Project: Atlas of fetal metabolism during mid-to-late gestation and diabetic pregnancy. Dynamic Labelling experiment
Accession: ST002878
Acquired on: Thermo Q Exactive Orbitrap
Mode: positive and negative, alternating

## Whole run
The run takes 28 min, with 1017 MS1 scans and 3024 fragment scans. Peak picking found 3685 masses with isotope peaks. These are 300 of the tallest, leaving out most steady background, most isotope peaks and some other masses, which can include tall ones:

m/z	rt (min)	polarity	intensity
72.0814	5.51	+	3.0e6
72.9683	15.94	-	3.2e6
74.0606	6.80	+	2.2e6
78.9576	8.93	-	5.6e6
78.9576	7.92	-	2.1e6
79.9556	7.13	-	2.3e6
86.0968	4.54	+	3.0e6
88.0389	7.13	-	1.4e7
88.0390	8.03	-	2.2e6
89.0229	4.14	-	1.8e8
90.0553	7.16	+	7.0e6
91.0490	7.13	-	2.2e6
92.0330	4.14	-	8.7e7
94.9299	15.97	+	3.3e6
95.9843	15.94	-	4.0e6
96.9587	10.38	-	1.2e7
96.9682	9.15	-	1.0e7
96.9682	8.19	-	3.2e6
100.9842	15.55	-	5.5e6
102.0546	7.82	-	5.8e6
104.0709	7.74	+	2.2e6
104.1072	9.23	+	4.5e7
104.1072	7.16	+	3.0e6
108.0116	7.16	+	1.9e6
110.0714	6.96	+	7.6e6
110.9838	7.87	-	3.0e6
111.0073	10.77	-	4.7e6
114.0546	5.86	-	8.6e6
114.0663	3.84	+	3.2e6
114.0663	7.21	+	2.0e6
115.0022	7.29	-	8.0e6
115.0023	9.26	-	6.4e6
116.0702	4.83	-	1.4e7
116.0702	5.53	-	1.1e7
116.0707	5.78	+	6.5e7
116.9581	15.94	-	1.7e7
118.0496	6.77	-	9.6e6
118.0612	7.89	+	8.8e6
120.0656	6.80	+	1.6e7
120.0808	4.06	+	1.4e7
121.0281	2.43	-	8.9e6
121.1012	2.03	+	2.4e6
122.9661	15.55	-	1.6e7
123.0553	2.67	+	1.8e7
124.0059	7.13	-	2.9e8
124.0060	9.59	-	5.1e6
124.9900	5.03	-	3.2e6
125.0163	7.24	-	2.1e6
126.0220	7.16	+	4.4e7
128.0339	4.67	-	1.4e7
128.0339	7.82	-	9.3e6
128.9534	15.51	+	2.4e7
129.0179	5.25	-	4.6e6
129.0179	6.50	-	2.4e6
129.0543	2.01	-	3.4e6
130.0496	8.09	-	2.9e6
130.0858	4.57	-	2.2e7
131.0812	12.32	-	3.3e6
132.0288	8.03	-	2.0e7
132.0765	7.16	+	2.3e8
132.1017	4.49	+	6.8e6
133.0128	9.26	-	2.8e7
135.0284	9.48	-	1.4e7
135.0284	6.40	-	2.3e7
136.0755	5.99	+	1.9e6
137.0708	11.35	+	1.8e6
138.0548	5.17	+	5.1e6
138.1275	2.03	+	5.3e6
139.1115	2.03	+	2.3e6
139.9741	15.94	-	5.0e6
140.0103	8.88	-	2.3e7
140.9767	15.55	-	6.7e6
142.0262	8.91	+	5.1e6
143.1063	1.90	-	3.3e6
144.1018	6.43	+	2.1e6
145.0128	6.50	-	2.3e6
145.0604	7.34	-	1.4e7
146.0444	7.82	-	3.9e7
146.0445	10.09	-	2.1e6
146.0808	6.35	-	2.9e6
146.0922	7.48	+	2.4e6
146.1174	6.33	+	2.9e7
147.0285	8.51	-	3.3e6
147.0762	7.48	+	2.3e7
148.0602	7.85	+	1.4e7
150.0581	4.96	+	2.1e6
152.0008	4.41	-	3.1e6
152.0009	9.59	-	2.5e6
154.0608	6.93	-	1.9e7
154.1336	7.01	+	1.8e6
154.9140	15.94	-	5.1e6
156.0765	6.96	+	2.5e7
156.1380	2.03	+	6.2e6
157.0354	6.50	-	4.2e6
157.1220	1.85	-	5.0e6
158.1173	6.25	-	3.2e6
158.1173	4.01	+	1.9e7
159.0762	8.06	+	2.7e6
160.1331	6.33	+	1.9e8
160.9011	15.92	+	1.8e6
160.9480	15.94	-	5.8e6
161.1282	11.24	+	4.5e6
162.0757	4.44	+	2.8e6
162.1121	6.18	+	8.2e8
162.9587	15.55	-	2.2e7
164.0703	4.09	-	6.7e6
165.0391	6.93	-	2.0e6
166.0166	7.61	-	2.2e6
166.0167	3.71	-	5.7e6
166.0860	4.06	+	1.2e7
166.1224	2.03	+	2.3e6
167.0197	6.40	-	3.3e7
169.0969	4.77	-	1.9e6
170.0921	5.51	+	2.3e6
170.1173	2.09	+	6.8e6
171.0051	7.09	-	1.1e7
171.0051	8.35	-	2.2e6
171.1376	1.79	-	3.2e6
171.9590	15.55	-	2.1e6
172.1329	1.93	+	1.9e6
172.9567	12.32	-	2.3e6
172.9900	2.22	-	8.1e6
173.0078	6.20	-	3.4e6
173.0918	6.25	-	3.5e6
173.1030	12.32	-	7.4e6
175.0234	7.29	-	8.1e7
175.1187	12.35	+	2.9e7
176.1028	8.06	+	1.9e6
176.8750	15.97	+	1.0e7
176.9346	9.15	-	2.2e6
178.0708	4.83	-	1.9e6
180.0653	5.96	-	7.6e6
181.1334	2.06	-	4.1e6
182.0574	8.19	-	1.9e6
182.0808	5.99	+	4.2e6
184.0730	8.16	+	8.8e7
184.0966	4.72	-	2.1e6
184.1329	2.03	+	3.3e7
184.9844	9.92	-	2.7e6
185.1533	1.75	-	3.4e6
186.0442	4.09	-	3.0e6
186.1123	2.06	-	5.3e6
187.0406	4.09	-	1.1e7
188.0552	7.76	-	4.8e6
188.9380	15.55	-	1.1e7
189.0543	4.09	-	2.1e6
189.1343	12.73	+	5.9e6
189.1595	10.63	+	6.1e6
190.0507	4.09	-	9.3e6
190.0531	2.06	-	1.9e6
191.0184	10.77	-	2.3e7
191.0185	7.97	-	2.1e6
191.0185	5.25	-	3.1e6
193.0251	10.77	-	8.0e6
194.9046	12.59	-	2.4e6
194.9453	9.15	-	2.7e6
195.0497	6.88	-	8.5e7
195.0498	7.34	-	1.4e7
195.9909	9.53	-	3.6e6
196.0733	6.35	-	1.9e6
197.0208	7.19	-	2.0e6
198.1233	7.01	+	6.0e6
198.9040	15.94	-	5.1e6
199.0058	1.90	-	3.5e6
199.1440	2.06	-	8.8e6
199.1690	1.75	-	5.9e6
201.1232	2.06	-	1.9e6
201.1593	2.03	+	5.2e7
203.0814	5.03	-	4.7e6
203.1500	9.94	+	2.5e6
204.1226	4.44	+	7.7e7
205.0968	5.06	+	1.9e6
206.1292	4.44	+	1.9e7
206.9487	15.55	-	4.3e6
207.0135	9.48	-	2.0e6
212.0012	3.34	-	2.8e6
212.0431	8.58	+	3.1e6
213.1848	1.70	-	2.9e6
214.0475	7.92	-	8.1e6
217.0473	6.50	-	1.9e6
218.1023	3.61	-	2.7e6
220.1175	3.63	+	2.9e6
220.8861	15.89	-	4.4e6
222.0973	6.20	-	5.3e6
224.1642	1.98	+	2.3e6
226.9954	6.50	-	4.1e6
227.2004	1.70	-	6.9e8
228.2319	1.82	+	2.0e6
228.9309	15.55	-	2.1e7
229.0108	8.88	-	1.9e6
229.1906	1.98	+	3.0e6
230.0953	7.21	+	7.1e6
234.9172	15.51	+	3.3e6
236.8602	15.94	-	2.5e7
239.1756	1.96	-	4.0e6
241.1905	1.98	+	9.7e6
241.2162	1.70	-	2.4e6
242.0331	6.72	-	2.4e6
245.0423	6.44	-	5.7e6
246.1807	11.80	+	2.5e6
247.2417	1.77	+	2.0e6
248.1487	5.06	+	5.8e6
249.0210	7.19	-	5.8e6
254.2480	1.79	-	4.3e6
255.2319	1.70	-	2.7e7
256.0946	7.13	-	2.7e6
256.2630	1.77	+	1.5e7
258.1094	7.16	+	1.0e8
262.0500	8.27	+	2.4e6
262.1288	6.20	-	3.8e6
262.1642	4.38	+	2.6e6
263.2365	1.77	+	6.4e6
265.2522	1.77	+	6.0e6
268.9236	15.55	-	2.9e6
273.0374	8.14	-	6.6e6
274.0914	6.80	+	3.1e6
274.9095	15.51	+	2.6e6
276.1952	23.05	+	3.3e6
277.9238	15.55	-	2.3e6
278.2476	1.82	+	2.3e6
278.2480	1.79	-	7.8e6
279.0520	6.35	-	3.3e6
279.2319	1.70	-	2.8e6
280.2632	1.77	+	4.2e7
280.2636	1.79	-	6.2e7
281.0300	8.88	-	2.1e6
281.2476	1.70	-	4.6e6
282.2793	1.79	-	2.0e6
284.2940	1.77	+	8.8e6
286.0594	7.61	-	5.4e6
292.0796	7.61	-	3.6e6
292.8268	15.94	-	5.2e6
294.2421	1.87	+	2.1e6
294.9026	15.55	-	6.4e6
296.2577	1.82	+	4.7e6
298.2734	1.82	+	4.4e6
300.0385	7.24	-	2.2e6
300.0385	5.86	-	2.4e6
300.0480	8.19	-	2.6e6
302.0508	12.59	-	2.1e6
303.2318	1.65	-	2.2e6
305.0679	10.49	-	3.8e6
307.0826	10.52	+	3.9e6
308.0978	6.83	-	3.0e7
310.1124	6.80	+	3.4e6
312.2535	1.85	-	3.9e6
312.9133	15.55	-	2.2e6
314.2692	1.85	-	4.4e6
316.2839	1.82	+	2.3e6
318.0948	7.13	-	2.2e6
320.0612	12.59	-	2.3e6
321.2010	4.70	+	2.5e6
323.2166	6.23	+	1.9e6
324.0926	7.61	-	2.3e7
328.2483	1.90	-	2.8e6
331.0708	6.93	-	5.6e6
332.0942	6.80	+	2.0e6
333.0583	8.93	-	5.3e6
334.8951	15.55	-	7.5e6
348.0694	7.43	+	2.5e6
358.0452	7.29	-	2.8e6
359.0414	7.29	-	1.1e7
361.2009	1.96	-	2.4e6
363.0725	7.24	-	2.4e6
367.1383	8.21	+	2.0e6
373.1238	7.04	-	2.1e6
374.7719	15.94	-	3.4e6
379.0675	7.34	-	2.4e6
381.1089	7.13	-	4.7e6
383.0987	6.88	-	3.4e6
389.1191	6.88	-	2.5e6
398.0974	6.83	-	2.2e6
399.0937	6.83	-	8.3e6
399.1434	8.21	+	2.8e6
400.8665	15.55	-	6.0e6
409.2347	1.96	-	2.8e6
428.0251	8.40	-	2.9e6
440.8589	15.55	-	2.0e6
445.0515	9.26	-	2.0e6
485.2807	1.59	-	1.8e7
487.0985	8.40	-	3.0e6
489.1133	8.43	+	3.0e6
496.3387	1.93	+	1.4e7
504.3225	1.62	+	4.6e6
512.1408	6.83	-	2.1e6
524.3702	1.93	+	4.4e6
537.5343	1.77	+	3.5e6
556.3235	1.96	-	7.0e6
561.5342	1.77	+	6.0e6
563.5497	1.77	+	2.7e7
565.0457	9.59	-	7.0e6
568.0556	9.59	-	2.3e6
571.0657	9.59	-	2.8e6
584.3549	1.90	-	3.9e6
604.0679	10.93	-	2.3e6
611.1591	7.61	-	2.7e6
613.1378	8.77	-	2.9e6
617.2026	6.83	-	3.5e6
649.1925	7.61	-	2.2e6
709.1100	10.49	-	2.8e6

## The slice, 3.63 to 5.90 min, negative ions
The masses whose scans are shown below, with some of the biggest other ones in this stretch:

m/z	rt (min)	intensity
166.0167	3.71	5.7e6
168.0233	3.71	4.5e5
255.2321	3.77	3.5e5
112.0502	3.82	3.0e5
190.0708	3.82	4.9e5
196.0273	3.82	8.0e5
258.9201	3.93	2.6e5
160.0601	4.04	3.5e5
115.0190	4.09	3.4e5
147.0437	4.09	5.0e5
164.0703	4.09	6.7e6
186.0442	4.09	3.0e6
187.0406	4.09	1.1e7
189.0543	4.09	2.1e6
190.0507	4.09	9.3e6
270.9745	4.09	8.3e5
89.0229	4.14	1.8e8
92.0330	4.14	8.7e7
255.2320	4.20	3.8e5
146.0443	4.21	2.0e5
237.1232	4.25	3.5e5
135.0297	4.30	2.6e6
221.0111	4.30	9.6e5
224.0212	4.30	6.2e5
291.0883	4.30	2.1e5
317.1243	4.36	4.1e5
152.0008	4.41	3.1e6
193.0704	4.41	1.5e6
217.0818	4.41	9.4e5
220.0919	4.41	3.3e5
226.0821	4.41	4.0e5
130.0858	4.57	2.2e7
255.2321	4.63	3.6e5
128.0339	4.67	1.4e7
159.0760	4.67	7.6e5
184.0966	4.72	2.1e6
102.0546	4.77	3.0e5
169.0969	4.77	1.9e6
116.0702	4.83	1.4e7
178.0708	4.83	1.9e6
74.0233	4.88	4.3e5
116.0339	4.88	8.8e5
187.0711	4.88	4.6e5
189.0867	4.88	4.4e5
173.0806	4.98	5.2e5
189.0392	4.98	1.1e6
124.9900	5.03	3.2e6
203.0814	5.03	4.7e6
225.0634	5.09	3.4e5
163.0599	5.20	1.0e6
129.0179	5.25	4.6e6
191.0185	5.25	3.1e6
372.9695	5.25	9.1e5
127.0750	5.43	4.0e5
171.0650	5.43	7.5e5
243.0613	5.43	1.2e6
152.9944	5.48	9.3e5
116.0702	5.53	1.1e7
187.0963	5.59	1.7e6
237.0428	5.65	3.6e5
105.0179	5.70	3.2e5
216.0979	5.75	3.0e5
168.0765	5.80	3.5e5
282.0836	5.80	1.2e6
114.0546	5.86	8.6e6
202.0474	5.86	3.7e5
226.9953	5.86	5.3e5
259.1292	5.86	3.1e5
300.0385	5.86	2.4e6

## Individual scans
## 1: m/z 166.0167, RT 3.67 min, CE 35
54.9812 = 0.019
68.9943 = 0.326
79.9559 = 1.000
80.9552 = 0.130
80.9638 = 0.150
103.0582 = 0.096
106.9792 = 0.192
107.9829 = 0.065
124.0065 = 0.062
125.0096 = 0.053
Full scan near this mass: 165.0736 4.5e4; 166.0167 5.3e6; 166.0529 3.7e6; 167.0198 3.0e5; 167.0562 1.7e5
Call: Likely inorganic or metal-containing ion.

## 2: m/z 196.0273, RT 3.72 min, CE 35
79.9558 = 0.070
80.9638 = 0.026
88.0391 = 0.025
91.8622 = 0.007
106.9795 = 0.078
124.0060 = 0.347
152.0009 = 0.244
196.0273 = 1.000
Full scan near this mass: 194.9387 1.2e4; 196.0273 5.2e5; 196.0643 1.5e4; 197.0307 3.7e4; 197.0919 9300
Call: Ion C5H10NO5S-, likely [M-H]- of C5H11NO5S; structure open.

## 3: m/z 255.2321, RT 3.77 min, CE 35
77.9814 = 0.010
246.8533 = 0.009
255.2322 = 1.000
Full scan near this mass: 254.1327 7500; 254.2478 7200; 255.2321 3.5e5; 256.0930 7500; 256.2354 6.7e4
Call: Best ion formula, uncertain: C16H31O2-. This scan alone may not settle the call.

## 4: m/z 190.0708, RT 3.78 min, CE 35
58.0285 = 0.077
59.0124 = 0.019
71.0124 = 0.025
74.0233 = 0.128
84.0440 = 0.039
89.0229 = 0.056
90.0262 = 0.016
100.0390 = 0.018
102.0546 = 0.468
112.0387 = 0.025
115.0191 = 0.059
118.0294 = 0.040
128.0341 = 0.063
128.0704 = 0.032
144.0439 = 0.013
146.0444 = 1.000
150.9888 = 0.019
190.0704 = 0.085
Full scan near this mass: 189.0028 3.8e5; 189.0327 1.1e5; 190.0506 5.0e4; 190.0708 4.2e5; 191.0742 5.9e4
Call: Best ion formula, uncertain: C7H12NO5-. This spectrum alone may not be enough to confirm it.

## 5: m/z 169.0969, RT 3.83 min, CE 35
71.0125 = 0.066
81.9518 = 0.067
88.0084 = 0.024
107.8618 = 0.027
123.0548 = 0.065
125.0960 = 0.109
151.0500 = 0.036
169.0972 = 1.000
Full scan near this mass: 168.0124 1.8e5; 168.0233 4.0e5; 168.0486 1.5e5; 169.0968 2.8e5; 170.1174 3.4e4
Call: Best ion formula, uncertain: C8H13N2O2-. This spectrum alone may not be enough to confirm it.

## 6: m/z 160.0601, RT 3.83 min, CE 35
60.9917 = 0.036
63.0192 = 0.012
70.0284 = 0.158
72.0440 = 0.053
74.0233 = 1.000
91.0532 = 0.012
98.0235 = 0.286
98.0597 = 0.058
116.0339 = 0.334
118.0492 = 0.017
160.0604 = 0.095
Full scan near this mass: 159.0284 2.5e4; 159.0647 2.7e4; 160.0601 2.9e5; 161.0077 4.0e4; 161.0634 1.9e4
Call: [M-H]- of C6H11NO4, probably N-acetyl-threonine, CC(=O)NC(C(=O)O)C(C)O.

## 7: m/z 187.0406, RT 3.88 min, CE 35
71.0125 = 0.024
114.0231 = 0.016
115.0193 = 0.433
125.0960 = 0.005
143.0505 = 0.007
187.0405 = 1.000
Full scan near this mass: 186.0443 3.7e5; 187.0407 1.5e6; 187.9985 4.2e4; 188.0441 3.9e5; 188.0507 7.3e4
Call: Candidate ion formulas, none certain: C11H7O3-, score 0.18.

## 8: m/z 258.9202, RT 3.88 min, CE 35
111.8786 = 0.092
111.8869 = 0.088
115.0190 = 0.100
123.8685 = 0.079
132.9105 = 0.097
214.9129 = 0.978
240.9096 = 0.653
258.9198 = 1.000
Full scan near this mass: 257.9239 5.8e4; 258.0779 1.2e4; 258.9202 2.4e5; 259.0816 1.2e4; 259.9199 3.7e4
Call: Likely inorganic or metal-containing ion.

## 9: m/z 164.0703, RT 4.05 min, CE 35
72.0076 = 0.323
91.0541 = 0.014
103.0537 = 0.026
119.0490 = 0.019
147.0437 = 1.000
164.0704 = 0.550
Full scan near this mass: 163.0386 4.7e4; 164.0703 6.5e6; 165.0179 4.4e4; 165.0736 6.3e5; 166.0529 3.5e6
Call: The ion is C9H10NO2-. This scan alone may not settle the call.

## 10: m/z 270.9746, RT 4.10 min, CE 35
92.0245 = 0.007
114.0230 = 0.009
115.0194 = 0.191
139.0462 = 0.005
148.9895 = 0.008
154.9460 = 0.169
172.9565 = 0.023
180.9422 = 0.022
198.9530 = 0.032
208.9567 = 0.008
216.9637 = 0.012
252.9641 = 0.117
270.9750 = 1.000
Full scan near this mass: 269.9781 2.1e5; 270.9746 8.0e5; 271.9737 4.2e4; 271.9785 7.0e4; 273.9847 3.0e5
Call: Likely inorganic or metal-containing ion.

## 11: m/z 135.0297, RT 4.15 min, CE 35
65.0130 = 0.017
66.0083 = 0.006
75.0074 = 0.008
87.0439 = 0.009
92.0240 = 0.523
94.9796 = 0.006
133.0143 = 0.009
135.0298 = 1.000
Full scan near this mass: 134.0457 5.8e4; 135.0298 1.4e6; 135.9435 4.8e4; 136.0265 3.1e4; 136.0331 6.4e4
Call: Best ion formula, uncertain: C4H7O5-. Another ion of the same compound would help confirm this.

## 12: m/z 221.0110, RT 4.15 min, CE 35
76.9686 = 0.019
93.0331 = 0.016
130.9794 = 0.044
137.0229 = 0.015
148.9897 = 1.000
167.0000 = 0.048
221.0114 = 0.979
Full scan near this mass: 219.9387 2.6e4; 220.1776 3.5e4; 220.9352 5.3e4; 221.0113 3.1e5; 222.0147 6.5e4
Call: Likely metal adduct ion.

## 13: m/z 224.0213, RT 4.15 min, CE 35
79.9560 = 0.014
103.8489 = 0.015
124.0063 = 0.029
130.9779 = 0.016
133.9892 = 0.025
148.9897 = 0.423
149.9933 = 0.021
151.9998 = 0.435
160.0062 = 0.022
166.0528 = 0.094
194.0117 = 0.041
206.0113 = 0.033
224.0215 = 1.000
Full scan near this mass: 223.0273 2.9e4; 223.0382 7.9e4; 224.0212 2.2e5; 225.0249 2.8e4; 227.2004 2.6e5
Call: Likely metal adduct ion.

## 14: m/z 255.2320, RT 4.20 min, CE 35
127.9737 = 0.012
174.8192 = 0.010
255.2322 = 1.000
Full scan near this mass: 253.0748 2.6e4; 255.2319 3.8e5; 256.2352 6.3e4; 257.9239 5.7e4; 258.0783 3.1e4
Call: Best ion formula, uncertain: C16H31O2-. This scan alone may not settle the call.

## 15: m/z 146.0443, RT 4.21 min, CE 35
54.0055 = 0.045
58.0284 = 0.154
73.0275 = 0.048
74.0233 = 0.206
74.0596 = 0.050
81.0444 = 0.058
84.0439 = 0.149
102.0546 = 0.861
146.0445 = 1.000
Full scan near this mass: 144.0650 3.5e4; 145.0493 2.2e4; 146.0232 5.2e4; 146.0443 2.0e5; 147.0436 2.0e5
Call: Ion C5H8NO4-, likely [M-H]- of C5H9NO4; structure open.

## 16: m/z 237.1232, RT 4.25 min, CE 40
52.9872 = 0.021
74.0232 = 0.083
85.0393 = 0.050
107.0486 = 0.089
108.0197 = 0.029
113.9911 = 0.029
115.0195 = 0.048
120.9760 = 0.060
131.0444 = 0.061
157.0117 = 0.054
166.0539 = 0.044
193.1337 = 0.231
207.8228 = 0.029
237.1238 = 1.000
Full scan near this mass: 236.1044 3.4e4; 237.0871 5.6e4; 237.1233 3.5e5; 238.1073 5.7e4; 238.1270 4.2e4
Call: Precursor loses CO2 to 193.1337.

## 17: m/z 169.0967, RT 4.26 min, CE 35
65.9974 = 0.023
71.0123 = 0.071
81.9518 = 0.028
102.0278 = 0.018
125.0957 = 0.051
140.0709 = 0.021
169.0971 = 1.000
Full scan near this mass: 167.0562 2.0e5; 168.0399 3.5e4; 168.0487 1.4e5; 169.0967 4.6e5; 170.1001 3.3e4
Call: Best ion formula, uncertain: C8H13N2O2-. This spectrum alone may not be enough to confirm it.

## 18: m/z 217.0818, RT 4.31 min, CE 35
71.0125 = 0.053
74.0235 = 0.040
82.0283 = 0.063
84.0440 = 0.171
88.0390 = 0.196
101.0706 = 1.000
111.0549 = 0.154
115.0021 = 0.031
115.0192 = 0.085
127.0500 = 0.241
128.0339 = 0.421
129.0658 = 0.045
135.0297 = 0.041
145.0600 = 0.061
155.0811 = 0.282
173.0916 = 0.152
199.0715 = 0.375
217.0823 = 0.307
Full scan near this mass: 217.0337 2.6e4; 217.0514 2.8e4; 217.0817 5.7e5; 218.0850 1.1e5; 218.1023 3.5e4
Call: Precursor loses H2O to 199.0715, CO2 to 173.0916, C5H7NO3 to 88.0390.

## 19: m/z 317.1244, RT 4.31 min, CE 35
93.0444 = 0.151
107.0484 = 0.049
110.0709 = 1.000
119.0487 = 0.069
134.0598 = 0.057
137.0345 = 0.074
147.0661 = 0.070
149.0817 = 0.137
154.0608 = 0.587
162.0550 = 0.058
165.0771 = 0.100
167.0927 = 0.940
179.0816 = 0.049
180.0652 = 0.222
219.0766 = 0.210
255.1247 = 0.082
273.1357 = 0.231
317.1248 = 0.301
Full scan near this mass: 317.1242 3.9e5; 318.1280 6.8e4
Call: The ion is C15H17N4O4-.

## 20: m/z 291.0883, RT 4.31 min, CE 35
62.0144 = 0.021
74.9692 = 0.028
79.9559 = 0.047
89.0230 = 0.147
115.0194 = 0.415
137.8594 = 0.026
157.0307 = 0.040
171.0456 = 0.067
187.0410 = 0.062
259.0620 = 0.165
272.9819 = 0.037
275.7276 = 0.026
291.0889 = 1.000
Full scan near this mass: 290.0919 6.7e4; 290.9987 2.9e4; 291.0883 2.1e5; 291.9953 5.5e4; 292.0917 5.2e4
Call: Candidate ion formulas, none certain: C16H11N4O2-, score 0.27. Precursor loses CH4O to 259.0620.

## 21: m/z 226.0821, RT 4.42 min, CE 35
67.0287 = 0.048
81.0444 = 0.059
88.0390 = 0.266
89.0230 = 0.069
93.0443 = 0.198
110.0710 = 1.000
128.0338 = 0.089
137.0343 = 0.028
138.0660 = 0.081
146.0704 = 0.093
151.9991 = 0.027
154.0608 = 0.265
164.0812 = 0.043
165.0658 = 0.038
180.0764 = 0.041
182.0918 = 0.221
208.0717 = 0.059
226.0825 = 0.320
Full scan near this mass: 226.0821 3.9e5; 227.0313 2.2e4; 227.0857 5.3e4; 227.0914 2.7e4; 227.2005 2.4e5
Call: Ion C9H12N3O4-, likely [M-H]- of C9H13N3O4; structure open.

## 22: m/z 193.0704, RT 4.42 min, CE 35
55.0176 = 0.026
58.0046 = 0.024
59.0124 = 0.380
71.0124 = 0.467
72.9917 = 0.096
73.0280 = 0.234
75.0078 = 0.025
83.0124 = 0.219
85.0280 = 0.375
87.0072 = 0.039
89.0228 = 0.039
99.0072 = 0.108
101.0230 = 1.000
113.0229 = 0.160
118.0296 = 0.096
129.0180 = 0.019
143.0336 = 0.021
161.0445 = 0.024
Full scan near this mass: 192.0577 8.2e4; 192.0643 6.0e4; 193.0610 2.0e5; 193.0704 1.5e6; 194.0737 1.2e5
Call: Best ion formula, uncertain: C7H13O6-. This spectrum alone may not be enough to confirm it.

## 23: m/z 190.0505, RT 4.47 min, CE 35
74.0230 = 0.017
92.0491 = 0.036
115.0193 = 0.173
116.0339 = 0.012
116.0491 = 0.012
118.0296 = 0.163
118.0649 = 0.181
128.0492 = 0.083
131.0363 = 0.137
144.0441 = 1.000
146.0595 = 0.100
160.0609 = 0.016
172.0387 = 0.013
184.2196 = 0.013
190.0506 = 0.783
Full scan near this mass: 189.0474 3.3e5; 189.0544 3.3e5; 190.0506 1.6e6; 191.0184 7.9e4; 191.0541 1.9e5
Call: The ion is C10H8NO3-.

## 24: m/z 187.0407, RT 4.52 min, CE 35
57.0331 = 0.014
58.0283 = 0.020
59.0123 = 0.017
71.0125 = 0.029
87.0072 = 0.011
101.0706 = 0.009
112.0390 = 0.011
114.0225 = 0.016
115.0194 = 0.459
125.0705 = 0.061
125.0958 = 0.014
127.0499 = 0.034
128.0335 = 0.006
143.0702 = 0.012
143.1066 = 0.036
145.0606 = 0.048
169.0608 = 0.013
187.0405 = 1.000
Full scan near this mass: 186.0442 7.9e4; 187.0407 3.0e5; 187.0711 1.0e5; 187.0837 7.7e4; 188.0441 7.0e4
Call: Candidate ion formulas, none certain: C11H7O3-, score 0.45.

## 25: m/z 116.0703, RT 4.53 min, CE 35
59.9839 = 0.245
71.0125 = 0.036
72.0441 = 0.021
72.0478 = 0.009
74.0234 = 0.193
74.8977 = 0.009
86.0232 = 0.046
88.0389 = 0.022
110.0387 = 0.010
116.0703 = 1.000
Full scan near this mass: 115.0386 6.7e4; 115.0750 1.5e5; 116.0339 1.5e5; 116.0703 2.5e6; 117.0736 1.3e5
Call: Precursor loses C3H6 to 74.0234, C2H7N to 71.0125.

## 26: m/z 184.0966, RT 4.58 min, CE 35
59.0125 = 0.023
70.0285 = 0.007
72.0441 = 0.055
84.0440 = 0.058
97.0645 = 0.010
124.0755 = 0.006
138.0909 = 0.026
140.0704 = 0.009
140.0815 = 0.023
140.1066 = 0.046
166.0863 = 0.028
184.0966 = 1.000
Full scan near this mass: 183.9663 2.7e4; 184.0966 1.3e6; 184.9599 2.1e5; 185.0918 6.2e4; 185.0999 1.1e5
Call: Best ion formula, uncertain: C9H14NO3-. Another ion of the same compound would help confirm this.

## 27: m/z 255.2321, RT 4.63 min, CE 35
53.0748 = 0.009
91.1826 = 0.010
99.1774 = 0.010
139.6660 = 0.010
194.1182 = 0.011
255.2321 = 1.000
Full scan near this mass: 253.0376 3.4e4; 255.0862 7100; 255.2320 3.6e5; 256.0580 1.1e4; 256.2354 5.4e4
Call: Best ion formula, uncertain: C16H31O2-. This scan alone may not settle the call.

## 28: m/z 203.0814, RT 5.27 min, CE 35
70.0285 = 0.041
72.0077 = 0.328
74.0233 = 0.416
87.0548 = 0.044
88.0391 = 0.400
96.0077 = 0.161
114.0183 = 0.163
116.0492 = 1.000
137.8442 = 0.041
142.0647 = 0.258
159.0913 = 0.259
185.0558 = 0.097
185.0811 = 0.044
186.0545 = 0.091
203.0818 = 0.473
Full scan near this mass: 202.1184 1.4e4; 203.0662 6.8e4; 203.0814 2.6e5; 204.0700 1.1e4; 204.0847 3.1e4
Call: Best ion formula, uncertain: C11H11N2O2-. This spectrum alone may not be enough to confirm it.

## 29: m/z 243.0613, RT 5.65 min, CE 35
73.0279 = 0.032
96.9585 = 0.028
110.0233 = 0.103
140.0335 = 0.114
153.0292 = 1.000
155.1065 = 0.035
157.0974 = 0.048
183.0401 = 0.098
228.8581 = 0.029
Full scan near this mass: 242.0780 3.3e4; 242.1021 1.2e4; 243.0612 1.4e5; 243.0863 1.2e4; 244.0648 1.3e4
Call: Pseudouridine, O=c1[nH]cc(C2OC(CO)C(O)C2O)c(=O)[nH]1; C9H12N2O6, [M-H]-. No standard was run.

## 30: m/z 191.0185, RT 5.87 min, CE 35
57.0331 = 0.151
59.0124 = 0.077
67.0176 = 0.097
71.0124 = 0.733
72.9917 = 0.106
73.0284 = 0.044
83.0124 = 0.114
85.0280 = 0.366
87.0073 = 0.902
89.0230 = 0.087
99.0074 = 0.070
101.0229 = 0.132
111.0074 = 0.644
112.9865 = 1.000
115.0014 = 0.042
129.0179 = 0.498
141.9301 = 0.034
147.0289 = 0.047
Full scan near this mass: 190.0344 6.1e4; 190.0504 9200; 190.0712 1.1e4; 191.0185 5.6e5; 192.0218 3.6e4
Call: Best ion formula, uncertain: C6H7O7-. This scan alone may not settle the call.

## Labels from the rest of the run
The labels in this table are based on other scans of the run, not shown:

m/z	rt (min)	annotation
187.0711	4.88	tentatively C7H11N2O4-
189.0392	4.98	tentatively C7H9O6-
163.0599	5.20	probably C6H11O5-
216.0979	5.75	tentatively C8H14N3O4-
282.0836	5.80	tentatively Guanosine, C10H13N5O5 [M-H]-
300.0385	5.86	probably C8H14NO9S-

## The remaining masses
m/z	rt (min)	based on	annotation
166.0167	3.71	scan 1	probably an inorganic or metal-containing ion
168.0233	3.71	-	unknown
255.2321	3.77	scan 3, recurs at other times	tentatively C16H31O2- (perhaps background, or a peak's tail)
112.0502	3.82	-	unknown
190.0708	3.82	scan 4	tentatively C7H12NO5-
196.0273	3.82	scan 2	probably C5H11NO5S [M-H]-
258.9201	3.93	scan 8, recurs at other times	probably an inorganic or metal-containing ion (perhaps background, or a peak's tail)
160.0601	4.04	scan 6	likely N-acetyl-threonine, C6H11NO4 [M-H]-
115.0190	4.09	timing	probably an in-source fragment of the molecule that gives 190.0507 (C10H8NO3-)
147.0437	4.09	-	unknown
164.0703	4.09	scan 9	probably C9H10NO2-
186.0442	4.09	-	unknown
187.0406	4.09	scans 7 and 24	unknown
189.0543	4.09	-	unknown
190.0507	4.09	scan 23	probably C10H8NO3-
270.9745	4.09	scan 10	probably an inorganic or metal-containing ion
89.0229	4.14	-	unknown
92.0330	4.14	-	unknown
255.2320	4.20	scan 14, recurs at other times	tentatively C16H31O2- (perhaps background, or a peak's tail)
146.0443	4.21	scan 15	probably C5H9NO4 [M-H]-
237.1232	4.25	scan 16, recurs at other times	unknown (perhaps background, or a peak's tail)
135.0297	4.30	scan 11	tentatively C4H7O5-
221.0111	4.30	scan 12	probably a metal adduct ion
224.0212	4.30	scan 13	probably a metal adduct ion
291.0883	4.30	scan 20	unknown
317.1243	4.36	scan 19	probably C15H17N4O4-
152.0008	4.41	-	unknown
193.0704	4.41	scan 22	tentatively C7H13O6-
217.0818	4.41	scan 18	unknown
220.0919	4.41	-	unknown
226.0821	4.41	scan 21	probably C9H13N3O4 [M-H]-
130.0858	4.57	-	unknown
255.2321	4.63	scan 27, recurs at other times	tentatively C16H31O2- (perhaps background, or a peak's tail)
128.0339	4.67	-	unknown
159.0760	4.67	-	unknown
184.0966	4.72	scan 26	tentatively C9H14NO3-
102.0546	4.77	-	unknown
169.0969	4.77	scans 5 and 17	tentatively C8H13N2O2-
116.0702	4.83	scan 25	unknown
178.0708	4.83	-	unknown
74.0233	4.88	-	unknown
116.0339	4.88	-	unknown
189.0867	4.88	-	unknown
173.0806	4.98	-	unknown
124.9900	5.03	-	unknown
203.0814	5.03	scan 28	tentatively C11H11N2O2-
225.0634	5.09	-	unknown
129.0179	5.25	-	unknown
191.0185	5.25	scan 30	tentatively C6H7O7-
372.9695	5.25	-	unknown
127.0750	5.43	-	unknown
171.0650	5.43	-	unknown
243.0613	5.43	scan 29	likely Pseudouridine, C9H12N2O6 [M-H]-
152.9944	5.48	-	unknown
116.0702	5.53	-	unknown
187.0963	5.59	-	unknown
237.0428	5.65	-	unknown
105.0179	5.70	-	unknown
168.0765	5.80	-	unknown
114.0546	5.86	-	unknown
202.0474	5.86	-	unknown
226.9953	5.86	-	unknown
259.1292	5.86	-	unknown